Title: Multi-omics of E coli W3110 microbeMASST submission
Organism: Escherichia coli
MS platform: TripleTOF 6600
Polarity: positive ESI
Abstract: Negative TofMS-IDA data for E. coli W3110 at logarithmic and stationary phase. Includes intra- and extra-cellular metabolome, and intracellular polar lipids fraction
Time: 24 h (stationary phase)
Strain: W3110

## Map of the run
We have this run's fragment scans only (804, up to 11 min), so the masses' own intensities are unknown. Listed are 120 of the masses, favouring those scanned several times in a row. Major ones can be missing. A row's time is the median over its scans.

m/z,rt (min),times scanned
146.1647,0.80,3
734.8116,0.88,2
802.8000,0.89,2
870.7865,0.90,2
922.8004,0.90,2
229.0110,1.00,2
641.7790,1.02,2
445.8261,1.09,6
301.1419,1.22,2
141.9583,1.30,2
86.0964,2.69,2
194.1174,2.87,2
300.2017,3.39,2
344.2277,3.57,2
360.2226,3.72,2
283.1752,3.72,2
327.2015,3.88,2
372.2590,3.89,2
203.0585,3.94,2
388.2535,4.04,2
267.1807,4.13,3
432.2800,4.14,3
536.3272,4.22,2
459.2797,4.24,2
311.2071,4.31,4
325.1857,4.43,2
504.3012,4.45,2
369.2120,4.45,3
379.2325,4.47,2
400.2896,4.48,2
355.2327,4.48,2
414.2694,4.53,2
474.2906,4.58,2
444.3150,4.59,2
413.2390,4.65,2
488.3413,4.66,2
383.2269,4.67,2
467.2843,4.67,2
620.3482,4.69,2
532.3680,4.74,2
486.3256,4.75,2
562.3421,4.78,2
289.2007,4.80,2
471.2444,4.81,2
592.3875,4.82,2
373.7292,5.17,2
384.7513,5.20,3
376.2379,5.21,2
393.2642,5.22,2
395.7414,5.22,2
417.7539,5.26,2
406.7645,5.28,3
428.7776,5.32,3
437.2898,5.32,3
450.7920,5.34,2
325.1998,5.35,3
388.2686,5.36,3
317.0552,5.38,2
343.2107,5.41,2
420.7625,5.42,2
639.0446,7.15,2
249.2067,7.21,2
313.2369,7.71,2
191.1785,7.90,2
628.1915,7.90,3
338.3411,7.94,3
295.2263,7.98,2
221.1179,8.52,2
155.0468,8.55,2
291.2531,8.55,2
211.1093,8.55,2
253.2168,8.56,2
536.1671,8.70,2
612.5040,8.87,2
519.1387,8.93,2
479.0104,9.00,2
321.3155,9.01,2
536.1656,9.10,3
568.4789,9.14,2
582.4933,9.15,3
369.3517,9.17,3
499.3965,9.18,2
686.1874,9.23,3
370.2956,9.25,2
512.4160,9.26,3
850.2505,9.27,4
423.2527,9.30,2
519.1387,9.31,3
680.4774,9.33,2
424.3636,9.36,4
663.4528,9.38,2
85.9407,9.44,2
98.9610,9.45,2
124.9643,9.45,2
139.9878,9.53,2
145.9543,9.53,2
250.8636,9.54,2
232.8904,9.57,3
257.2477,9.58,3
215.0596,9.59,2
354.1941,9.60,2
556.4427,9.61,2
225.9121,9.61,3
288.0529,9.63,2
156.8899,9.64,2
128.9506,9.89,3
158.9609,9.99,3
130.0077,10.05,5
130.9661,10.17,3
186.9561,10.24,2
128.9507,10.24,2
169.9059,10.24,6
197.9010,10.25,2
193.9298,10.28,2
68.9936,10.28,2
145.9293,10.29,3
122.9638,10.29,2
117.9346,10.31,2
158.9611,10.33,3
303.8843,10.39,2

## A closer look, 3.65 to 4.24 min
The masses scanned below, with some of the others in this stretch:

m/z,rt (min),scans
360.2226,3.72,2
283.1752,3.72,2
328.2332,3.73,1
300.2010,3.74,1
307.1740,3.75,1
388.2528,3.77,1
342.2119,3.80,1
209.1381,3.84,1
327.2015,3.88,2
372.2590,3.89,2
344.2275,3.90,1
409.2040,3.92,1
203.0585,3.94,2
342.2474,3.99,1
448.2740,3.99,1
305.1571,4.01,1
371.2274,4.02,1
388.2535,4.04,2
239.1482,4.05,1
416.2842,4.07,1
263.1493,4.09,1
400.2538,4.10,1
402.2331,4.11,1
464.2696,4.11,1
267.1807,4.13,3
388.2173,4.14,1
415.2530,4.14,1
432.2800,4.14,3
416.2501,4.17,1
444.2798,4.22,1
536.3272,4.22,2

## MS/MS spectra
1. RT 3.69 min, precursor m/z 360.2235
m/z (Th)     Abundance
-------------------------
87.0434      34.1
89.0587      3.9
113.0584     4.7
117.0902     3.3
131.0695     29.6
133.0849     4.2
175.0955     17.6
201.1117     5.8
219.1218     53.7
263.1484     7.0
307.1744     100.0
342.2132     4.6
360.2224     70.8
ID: Small ions: 87.0434 C4H7O2+.

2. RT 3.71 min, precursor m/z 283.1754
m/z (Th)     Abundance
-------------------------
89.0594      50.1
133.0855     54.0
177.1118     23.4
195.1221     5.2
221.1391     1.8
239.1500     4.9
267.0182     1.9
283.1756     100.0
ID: Neutral formula C12H26O7 ([M+H]+); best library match Hexaethylene glycol, SMILES OCCOCCOCCOCCOCCOCCO. Belongs to Organic oxygen compounds / Organooxygen compounds.
Assigned peaks: 89.0594: C4H9O2+ (*CCOCCO); 133.0855: C6H13O3+ (*CCOCCOCCO); 177.1118: C8H17O4+ (*CCOCCOCCOCCO); 195.1221: C8H19O5+ (*OCCOCCOCCOCCO); 239.1500: C10H23O6+ (loss of C2H4O); 283.1756: precursor

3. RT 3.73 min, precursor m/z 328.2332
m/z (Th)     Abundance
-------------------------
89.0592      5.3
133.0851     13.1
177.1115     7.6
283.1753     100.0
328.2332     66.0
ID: Tentatively CCOCCOCCOCCOCCOCCOCCO (C14H30O7, [M+NH4]+). Class: Organooxygen compounds.
Assigned peaks: 89.0592: C4H9O2+; 133.0851: C6H13O3+; 177.1115: C8H17O4+; 283.1753: C12H27O7+ (loss of C2H7N); 328.2332: precursor
Candidates for C14H30O7 [M+NH4]+, with the chance of each: CCOCCOCCOCCOCCOCCOCCO (0.61); something else (0.39)

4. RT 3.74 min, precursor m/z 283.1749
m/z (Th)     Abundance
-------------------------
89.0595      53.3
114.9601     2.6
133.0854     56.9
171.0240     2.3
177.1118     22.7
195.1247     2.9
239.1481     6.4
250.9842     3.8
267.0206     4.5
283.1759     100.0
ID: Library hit: Hexaethylene glycol; C12H26O7; [M+H]+; OCCOCCOCCOCCOCCOCCO. Belongs to Organic oxygen compounds / Organooxygen compounds.
Assigned peaks: 89.0595: C4H9O2+ (*CCOCCO); 133.0854: C6H13O3+ (*CCOCCOCCO); 177.1118: C8H17O4+ (*CCOCCOCCOCCO); 239.1481: C10H23O6+ (loss of C2H4O); 283.1759: precursor

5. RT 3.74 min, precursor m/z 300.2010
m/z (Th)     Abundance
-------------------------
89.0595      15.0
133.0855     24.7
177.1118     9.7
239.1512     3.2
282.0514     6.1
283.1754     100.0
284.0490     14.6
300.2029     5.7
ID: Elutes with scan 2, and the two masses fit one molecule, C12H26O7, as [M+H]+ there and [M+NH4]+ here. [M+NH4]+ of C12H26O7: Hexaethylene glycol, OCCOCCOCCOCCOCCOCCO. Class: Organooxygen compounds.
Assigned peaks: 89.0595: C4H9O2+ (*CCOCCO); 133.0855: C6H13O3+ (*CCOCCOCCO); 283.1754: C12H27O7+ (loss of NH3); 300.2029: precursor
Candidates for C12H26O7 [M+NH4]+, with the chance of each: Hexaethylene glycol, OCCOCCOCCOCCOCCOCCO (0.93); something else (0.07)

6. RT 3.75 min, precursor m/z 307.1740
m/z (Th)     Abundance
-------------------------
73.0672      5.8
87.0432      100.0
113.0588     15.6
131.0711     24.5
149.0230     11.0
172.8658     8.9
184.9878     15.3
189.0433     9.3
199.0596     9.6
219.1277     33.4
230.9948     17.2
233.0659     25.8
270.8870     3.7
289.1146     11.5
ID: Small ions: 131.0711 C6H11O3+, 87.0432 C4H7O2+.

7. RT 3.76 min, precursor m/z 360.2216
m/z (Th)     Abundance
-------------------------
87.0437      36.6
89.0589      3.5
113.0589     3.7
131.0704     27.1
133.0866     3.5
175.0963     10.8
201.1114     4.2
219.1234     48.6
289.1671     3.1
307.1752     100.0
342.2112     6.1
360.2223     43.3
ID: Small ions: 87.0437 C4H7O2+.

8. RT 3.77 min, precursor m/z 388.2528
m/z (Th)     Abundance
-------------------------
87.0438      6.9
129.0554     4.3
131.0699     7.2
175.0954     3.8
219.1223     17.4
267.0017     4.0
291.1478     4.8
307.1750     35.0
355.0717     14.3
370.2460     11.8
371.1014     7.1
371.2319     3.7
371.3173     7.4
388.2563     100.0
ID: Small ions: 129.0554 C6H9O3+, 87.0438 C4H7O2+.

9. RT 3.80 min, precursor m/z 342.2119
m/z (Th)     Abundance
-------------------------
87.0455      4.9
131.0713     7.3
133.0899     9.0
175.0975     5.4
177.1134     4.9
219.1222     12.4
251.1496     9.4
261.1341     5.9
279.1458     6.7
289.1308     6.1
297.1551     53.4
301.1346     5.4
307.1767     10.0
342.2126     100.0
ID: Precursor loses C2H7N to 297.1551, C3H9NO2 to 251.1496. Tentative formulas, best first: C14H32NO8+ 0.29.

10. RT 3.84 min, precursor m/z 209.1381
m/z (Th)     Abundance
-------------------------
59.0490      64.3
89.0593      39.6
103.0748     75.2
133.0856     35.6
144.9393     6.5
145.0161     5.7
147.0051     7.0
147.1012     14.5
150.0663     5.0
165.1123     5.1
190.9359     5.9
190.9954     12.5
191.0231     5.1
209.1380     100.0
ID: [M+H]+ of C9H20O5, probably COCCOCCOCCOCCO. Class: Organooxygen compounds.
Assigned peaks: 59.0490: C3H7O+; 89.0593: C4H9O2+; 103.0748: C5H11O2+ (*CCOCCOC); 133.0856: C6H13O3+ (loss of C3H8O2); 147.1012: C7H15O3+ (*CCOCCOCCOC); 165.1123: C7H17O4+ (loss of C2H4O); 209.1380: precursor
Candidates for C9H20O5 [M+H]+, with the chance of each: COCCOCCOCCOCCO (0.80); something else (0.20)

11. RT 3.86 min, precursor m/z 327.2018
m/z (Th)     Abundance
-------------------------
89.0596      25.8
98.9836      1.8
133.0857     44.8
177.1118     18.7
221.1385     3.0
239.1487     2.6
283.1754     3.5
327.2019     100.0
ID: The ion is C14H31O8+. Class: Organooxygen compounds.
Assigned peaks: 89.0596: C4H9O2+; 133.0857: C6H13O3+; 177.1118: C8H17O4+; 221.1385: C10H21O5+; 239.1487: C10H23O6+ (loss of C4H8O2); 283.1754: C12H27O7+ (loss of C2H4O); 327.2019: precursor

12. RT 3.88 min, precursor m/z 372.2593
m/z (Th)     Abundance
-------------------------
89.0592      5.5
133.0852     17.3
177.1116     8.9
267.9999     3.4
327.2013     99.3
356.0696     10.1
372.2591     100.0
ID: Precursor loses C2H7N to 327.2013. Small ions: 89.0592 C4H9O2+.

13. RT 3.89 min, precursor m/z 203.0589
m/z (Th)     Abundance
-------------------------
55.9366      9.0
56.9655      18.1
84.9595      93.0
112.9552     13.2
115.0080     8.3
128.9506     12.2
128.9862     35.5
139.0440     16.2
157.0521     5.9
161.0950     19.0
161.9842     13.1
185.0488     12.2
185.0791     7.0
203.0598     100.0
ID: Probably not a sample metabolite as such: calcium adduct ion, CaC7H15O4+.

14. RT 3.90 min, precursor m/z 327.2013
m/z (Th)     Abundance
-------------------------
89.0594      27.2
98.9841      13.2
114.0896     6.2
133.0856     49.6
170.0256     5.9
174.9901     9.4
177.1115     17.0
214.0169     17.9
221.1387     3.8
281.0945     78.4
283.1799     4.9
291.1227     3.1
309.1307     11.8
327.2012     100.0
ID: The ion is C14H31O8+.

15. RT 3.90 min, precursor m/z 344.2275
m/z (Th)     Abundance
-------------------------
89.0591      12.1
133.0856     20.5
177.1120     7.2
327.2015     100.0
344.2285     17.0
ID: [M+NH4]+ of C14H30O8: heptaethylene glycol, OCCOCCOCCOCCOCCOCCOCCO. Class: Organooxygen compounds.
Assigned peaks: 89.0591: C4H9O2+ (*CCOCCO); 133.0856: C6H13O3+ (*CCOCCOCCO); 177.1120: C8H17O4+ (*CCOCCOCCOCCO); 327.2015: C14H31O8+ (loss of NH3); 344.2285: precursor
Candidates for C14H30O8 [M+NH4]+, with the chance of each: heptaethylene glycol, OCCOCCOCCOCCOCCOCCOCCO (0.97); something else (0.03)

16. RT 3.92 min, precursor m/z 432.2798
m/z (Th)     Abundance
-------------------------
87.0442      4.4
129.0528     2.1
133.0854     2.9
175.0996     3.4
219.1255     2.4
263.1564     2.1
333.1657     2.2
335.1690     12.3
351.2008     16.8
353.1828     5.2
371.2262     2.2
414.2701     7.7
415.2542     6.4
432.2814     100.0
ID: Ion formula probably C18H42NO10+. This spectrum alone may not be enough to confirm it.
Assigned peaks: 87.0442: C4H7O2+; 133.0854: C6H13O3+; 175.0996: C11H13NO+•; 219.1255: C13H17NO2+•; 351.2008: C16H31O8+; 371.2262: C16H35O9+ (loss of C2H7NO); 414.2701: C18H40NO9+ (loss of H2O); 415.2542: C18H39O10+ (loss of NH3); 432.2814: precursor

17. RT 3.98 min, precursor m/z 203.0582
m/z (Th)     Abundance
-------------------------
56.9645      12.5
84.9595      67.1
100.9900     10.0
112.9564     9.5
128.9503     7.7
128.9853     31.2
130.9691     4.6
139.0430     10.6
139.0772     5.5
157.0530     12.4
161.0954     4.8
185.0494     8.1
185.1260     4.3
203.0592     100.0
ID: Probably not a sample metabolite as such: calcium adduct ion, CaC7H15O4+.

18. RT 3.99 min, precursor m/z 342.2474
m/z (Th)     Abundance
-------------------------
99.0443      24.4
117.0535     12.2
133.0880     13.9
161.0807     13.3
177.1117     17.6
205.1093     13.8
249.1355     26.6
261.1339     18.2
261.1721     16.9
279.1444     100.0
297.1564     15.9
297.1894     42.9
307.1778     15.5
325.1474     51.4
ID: Precursor loses C2H7N to 297.1894. Small ions: 117.0535 C5H9O3+.

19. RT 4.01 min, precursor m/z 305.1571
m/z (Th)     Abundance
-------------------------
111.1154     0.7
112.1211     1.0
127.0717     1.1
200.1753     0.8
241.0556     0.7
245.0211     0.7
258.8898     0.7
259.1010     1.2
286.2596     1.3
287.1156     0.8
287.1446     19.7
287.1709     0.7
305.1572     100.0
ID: Tentative formulas, best first: C12H26NaO7+ 0.32; C18H25O2S+ 0.11.

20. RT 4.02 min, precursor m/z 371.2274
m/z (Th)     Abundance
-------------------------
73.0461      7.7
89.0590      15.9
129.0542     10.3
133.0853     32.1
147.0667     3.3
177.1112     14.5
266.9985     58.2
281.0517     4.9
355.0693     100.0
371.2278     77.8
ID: Likely siloxane background ion.

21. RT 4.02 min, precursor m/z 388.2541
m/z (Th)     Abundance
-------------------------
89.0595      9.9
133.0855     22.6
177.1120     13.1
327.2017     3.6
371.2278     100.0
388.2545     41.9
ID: [M+NH4]+ of C16H34O9: Octaethylene glycol, OCCOCCOCCOCCOCCOCCOCCOCCO. Class: Organooxygen compounds.
Assigned peaks: 89.0595: C4H9O2+ (*CCOCCO); 133.0855: C6H13O3+ (*CCOCCOCCO); 177.1120: C8H17O4+ (*CCOCCOCCOCCO); 371.2278: C16H35O9+ (loss of NH3); 388.2545: precursor
Candidates for C16H34O9 [M+NH4]+, with the chance of each: Octaethylene glycol, OCCOCCOCCOCCOCCOCCOCCOCCO (0.91); something else (0.09)

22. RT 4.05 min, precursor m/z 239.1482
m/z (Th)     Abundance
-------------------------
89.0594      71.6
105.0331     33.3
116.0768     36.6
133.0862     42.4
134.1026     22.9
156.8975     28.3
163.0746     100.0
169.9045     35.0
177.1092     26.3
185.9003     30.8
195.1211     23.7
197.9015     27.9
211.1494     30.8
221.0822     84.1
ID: Small ions: 89.0594 C4H9O2+. Possible markers: 89.0594 (polyethylene glycol unit).

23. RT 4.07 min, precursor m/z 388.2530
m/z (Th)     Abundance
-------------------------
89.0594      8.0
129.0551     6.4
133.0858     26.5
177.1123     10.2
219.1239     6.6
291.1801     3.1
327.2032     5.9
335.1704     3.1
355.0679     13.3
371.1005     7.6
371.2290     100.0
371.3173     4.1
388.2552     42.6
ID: [M+NH4]+ of C16H34O9, probably Octaethylene glycol, OCCOCCOCCOCCOCCOCCOCCOCCO. Class: Organooxygen compounds.
Assigned peaks: 89.0594: C4H9O2+ (*CCOCCO); 129.0551: C6H9O3+; 133.0858: C6H13O3+ (*CCOCCOCCO); 177.1123: C8H17O4+ (*CCOCCOCCOCCO); 327.2032: C14H31O8+ (*OCCOCCOCCOCCOCCOCCOCCO); 371.2290: C16H35O9+ (loss of NH3); 388.2552: precursor
Candidates for C16H34O9 [M+NH4]+, with the chance of each: Octaethylene glycol, OCCOCCOCCOCCOCCOCCOCCOCCO (0.87); something else (0.13)

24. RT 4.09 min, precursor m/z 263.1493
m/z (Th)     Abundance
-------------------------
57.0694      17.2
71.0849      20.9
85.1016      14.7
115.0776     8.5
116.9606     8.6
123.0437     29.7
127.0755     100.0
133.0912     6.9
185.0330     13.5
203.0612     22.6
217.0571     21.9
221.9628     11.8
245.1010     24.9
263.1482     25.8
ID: Ion formula probably C12H23O6+.
Assigned peaks: 57.0694: C4H9+; 71.0849: C5H11+; 85.1016: C6H13+; 123.0437: C7H7O2+; 127.0755: C7H11O2+; 263.1482: precursor

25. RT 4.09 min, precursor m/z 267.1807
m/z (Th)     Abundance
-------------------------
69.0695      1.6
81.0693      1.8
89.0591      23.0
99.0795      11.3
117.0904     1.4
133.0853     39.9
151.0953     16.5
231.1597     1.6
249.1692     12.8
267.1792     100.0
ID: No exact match. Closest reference: 2,2'-(Oxydimethanediyl)bis(2-ethylpropane-1,3-diol), CCC(CO)(CO)COCC(CC)(CO)CO ([M+H]+ 251.1853), shifted by +15.9949 (+O). Likely C12H26O6, observed as [M+H]+. The link is tentative.
Assigned peaks: 69.0695: C5H9+; 81.0693: C6H9+; 99.0795: C6H11O+; 117.0904: C6H13O2+; 133.0853: C6H13O3+; 151.0953: C6H15O4+; 249.1692: C12H25O5+ (loss of H2O); 267.1792: precursor

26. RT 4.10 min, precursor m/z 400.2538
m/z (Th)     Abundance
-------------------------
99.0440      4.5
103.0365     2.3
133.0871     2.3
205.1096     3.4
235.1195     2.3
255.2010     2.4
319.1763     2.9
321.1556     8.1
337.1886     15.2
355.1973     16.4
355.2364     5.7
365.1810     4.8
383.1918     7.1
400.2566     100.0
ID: Precursor loses C2H7N to 355.1973.

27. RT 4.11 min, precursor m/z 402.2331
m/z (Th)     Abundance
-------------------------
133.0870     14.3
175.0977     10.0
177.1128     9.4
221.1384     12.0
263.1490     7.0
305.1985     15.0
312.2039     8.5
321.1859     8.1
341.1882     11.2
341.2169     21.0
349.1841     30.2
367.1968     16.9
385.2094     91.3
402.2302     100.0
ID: Precursor loses H2O + NH3 to 367.1968.

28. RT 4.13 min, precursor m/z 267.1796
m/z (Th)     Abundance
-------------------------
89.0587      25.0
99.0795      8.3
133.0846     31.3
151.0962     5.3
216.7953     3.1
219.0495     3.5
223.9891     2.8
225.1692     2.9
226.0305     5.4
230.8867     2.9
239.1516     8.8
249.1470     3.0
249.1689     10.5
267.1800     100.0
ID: Ion C12H27O6+, likely [M+H]+ of C12H26O6; structure open.

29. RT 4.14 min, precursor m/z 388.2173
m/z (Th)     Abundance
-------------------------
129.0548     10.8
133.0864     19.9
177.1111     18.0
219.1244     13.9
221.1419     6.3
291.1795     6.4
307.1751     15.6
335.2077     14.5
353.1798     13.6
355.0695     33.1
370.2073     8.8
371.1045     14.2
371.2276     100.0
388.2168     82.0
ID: Ion formula probably C15H34NO10+. This spectrum alone may not be enough to confirm it.

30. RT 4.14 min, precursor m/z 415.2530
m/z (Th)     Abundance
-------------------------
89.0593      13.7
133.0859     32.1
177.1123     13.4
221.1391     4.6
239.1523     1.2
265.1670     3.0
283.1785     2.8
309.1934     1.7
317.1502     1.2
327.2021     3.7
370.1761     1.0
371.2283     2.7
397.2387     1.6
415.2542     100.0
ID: [M+H]+ of Nonaethylene glycol (C18H38O10); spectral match. OCCOCCOCCOCCOCCOCCOCCOCCOCCO. Compound class: Organooxygen compounds.
Assigned peaks: 89.0593: C4H9O2+ (*CCOCCO); 133.0859: C6H13O3+ (*CCOCCOCCO); 177.1123: C8H17O4+ (*CCOCCOCCOCCO); 221.1391: C10H21O5+ (*CCOCCOCCOCCOCCO); 327.2021: C14H31O8+ (*OCCOCCOCCOCCOCCOCCOCCO); 371.2283: C16H35O9+ (loss of C2H4O); 415.2542: precursor

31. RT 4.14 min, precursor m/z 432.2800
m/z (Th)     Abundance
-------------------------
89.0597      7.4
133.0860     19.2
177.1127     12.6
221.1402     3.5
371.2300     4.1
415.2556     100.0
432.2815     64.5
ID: Comes out with scan 30, and together they fit one molecule, C18H38O10, as [M+H]+ there and [M+NH4]+ here. [M+NH4]+ of C18H38O10, probably Nonaethylene glycol, OCCOCCOCCOCCOCCOCCOCCOCCOCCO. Class: Organooxygen compounds.
Assigned peaks: 89.0597: C4H9O2+ (*CCOCCO); 133.0860: C6H13O3+ (*CCOCCOCCO); 177.1127: C8H17O4+ (*CCOCCOCCOCCO); 415.2556: C18H39O10+ (loss of NH3); 432.2815: precursor
Candidates for C18H38O10 [M+NH4]+, with the chance of each: Nonaethylene glycol, OCCOCCOCCOCCOCCOCCOCCOCCOCCO (0.86); something else (0.14)

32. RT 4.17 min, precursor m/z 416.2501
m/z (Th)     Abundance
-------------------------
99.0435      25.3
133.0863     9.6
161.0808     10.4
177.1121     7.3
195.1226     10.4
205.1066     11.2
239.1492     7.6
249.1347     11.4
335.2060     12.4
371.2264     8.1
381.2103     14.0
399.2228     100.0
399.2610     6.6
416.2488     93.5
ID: Ion C17H38NO10+, likely [M+NH4]+ of C17H34O10; structure open.
Assigned peaks: 99.0435: C5H7O2+; 133.0863: C6H13O3+; 161.0808: C7H13O4+; 177.1121: C8H17O4+; 195.1226: C8H19O5+; 205.1066: C9H17O5+; 239.1492: C10H23O6+; 335.2060: C16H31O7+; 371.2264: C16H35O9+ (loss of CH3NO); 381.2103: C17H33O9+ (loss of H2O + NH3); 399.2228: C17H35O10+ (loss of NH3); 416.2488: precursor
Candidates for C17H34O10 [M+NH4]+, with the chance of each: O=C(O)CCOCCOCCOCCOCCOCCOCCOCCO (0.49); something else (0.51)

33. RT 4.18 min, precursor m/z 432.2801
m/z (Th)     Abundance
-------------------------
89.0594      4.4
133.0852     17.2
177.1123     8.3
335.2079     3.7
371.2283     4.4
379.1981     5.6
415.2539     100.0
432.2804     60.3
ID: Comes out with scan 30, and the two masses fit one molecule, C18H38O10, as [M+H]+ there and [M+NH4]+ here. [M+NH4]+ of C18H38O10, probably Nonaethylene glycol, OCCOCCOCCOCCOCCOCCOCCOCCOCCO. Class: Organooxygen compounds.
Assigned peaks: 89.0594: C4H9O2+ (*CCOCCO); 133.0852: C6H13O3+ (*CCOCCOCCO); 177.1123: C8H17O4+ (*CCOCCOCCOCCO); 371.2283: C16H35O9+ (*OCCOCCOCCOCCOCCOCCOCCOCCO); 415.2539: C18H39O10+ (loss of NH3); 432.2804: precursor
Candidates for C18H38O10 [M+NH4]+, with the chance of each: Nonaethylene glycol, OCCOCCOCCOCCOCCOCCOCCOCCOCCO (0.84); something else (0.16)

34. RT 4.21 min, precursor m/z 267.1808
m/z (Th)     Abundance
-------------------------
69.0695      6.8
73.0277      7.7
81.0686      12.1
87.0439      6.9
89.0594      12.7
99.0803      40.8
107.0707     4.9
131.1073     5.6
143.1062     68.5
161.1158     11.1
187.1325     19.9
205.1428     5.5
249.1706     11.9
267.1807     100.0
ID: Ion C12H27O6+, likely [M+H]+ of C12H26O6; structure open. Class: Organooxygen compounds.
Assigned peaks: 69.0695: C5H9+; 73.0277: C3H5O2+; 81.0686: C6H9+; 87.0439: C4H7O2+; 89.0594: C4H9O2+; 99.0803: C6H11O+; 107.0707: C4H11O3+; 131.1073: C7H15O2+; 143.1062: C8H15O2+; 187.1325: C10H19O3+; 205.1428: C10H21O4+ (loss of C2H6O2); 249.1706: C12H25O5+ (loss of H2O); 267.1807: precursor
Candidates for C12H26O6 [M+H]+, with the chance of each: CCC(CO)(COCCO)COCCOCCO (in silico) (0.09); 2-[2,2-bis(2-hydroxyethoxymethyl)butoxy]ethanol, CCC(COCCO)(COCCO)COCCO (0.03); something else (0.88)

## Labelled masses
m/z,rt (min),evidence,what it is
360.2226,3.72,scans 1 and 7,unassigned
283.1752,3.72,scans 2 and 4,"putatively Hexaethylene glycol, C12H26O7 [M+H]+, usually a lab contaminant"
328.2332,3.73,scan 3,"tentatively CCOCCOCCOCCOCCOCCOCCO, C14H30O7 [M+NH4]+, usually a lab contaminant"
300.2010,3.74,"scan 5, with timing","probably [M+NH4]+ of the molecule that gives 283.1752 (putatively Hexaethylene glycol), usually a lab contaminant"
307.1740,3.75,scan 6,unassigned
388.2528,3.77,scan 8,unassigned
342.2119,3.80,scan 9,unassigned
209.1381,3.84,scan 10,"likely COCCOCCOCCOCCO, C9H20O5 [M+H]+, usually a lab contaminant"
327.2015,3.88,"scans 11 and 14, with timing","probably [M+H]+ of the molecule that gives 344.2275 (heptaethylene glycol), usually a lab contaminant"
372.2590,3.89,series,"likely a PEG-type polymer or detergent, one of a series 44.026 Da apart in neutral mass"
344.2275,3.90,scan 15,"heptaethylene glycol, C14H30O8 [M+NH4]+, usually a lab contaminant"
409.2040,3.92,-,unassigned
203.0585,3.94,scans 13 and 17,probably a calcium adduct ion
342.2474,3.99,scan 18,unassigned
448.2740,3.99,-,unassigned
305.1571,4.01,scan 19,unassigned
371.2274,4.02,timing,"probably [M+H]+ of the molecule that gives 388.2535 (Octaethylene glycol), usually a lab contaminant"
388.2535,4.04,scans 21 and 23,"Octaethylene glycol, C16H34O9 [M+NH4]+, usually a lab contaminant"
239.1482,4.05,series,"likely a PEG-type polymer or detergent, one of a series 44.026 Da apart in neutral mass"
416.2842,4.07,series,"likely a PEG-type polymer or detergent, one of a series 44.026 Da apart in neutral mass"
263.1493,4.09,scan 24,tentatively C12H23O6+
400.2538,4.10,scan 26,unassigned
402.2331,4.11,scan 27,unassigned
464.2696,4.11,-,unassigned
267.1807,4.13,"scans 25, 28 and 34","probably C12H26O6 [M+H]+, in a PEG-type series, so probably a contaminant"
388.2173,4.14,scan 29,tentatively C15H34NO10+
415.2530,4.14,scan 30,"putatively Nonaethylene glycol, C18H38O10 [M+H]+, usually a lab contaminant"
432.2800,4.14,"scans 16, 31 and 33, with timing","probably [M+NH4]+ of the molecule that gives 415.2530 (putatively Nonaethylene glycol), usually a lab contaminant"
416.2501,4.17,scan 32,probably C17H34O10 [M+NH4]+
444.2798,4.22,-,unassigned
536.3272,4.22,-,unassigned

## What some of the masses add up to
- At 3.72 min, 2 masses probably come from one molecule, putatively Hexaethylene glycol (C12H26O7), usually a lab contaminant: 283.1752 [M+H]+ and 300.2010 [M+NH4]+.
- At 3.90 min, 2 masses probably come from one molecule, heptaethylene glycol (C14H30O8), usually a lab contaminant: 344.2275 [M+NH4]+ and 327.2015 [M+H]+.
- At 4.04 min, 2 masses probably come from one molecule, Octaethylene glycol (C16H34O9), usually a lab contaminant: 388.2535 [M+NH4]+ and 371.2274 [M+H]+.
- At 4.14 min, 2 masses probably come from one molecule, putatively Nonaethylene glycol (C18H38O10), usually a lab contaminant: 415.2530 [M+H]+ and 432.2800 [M+NH4]+.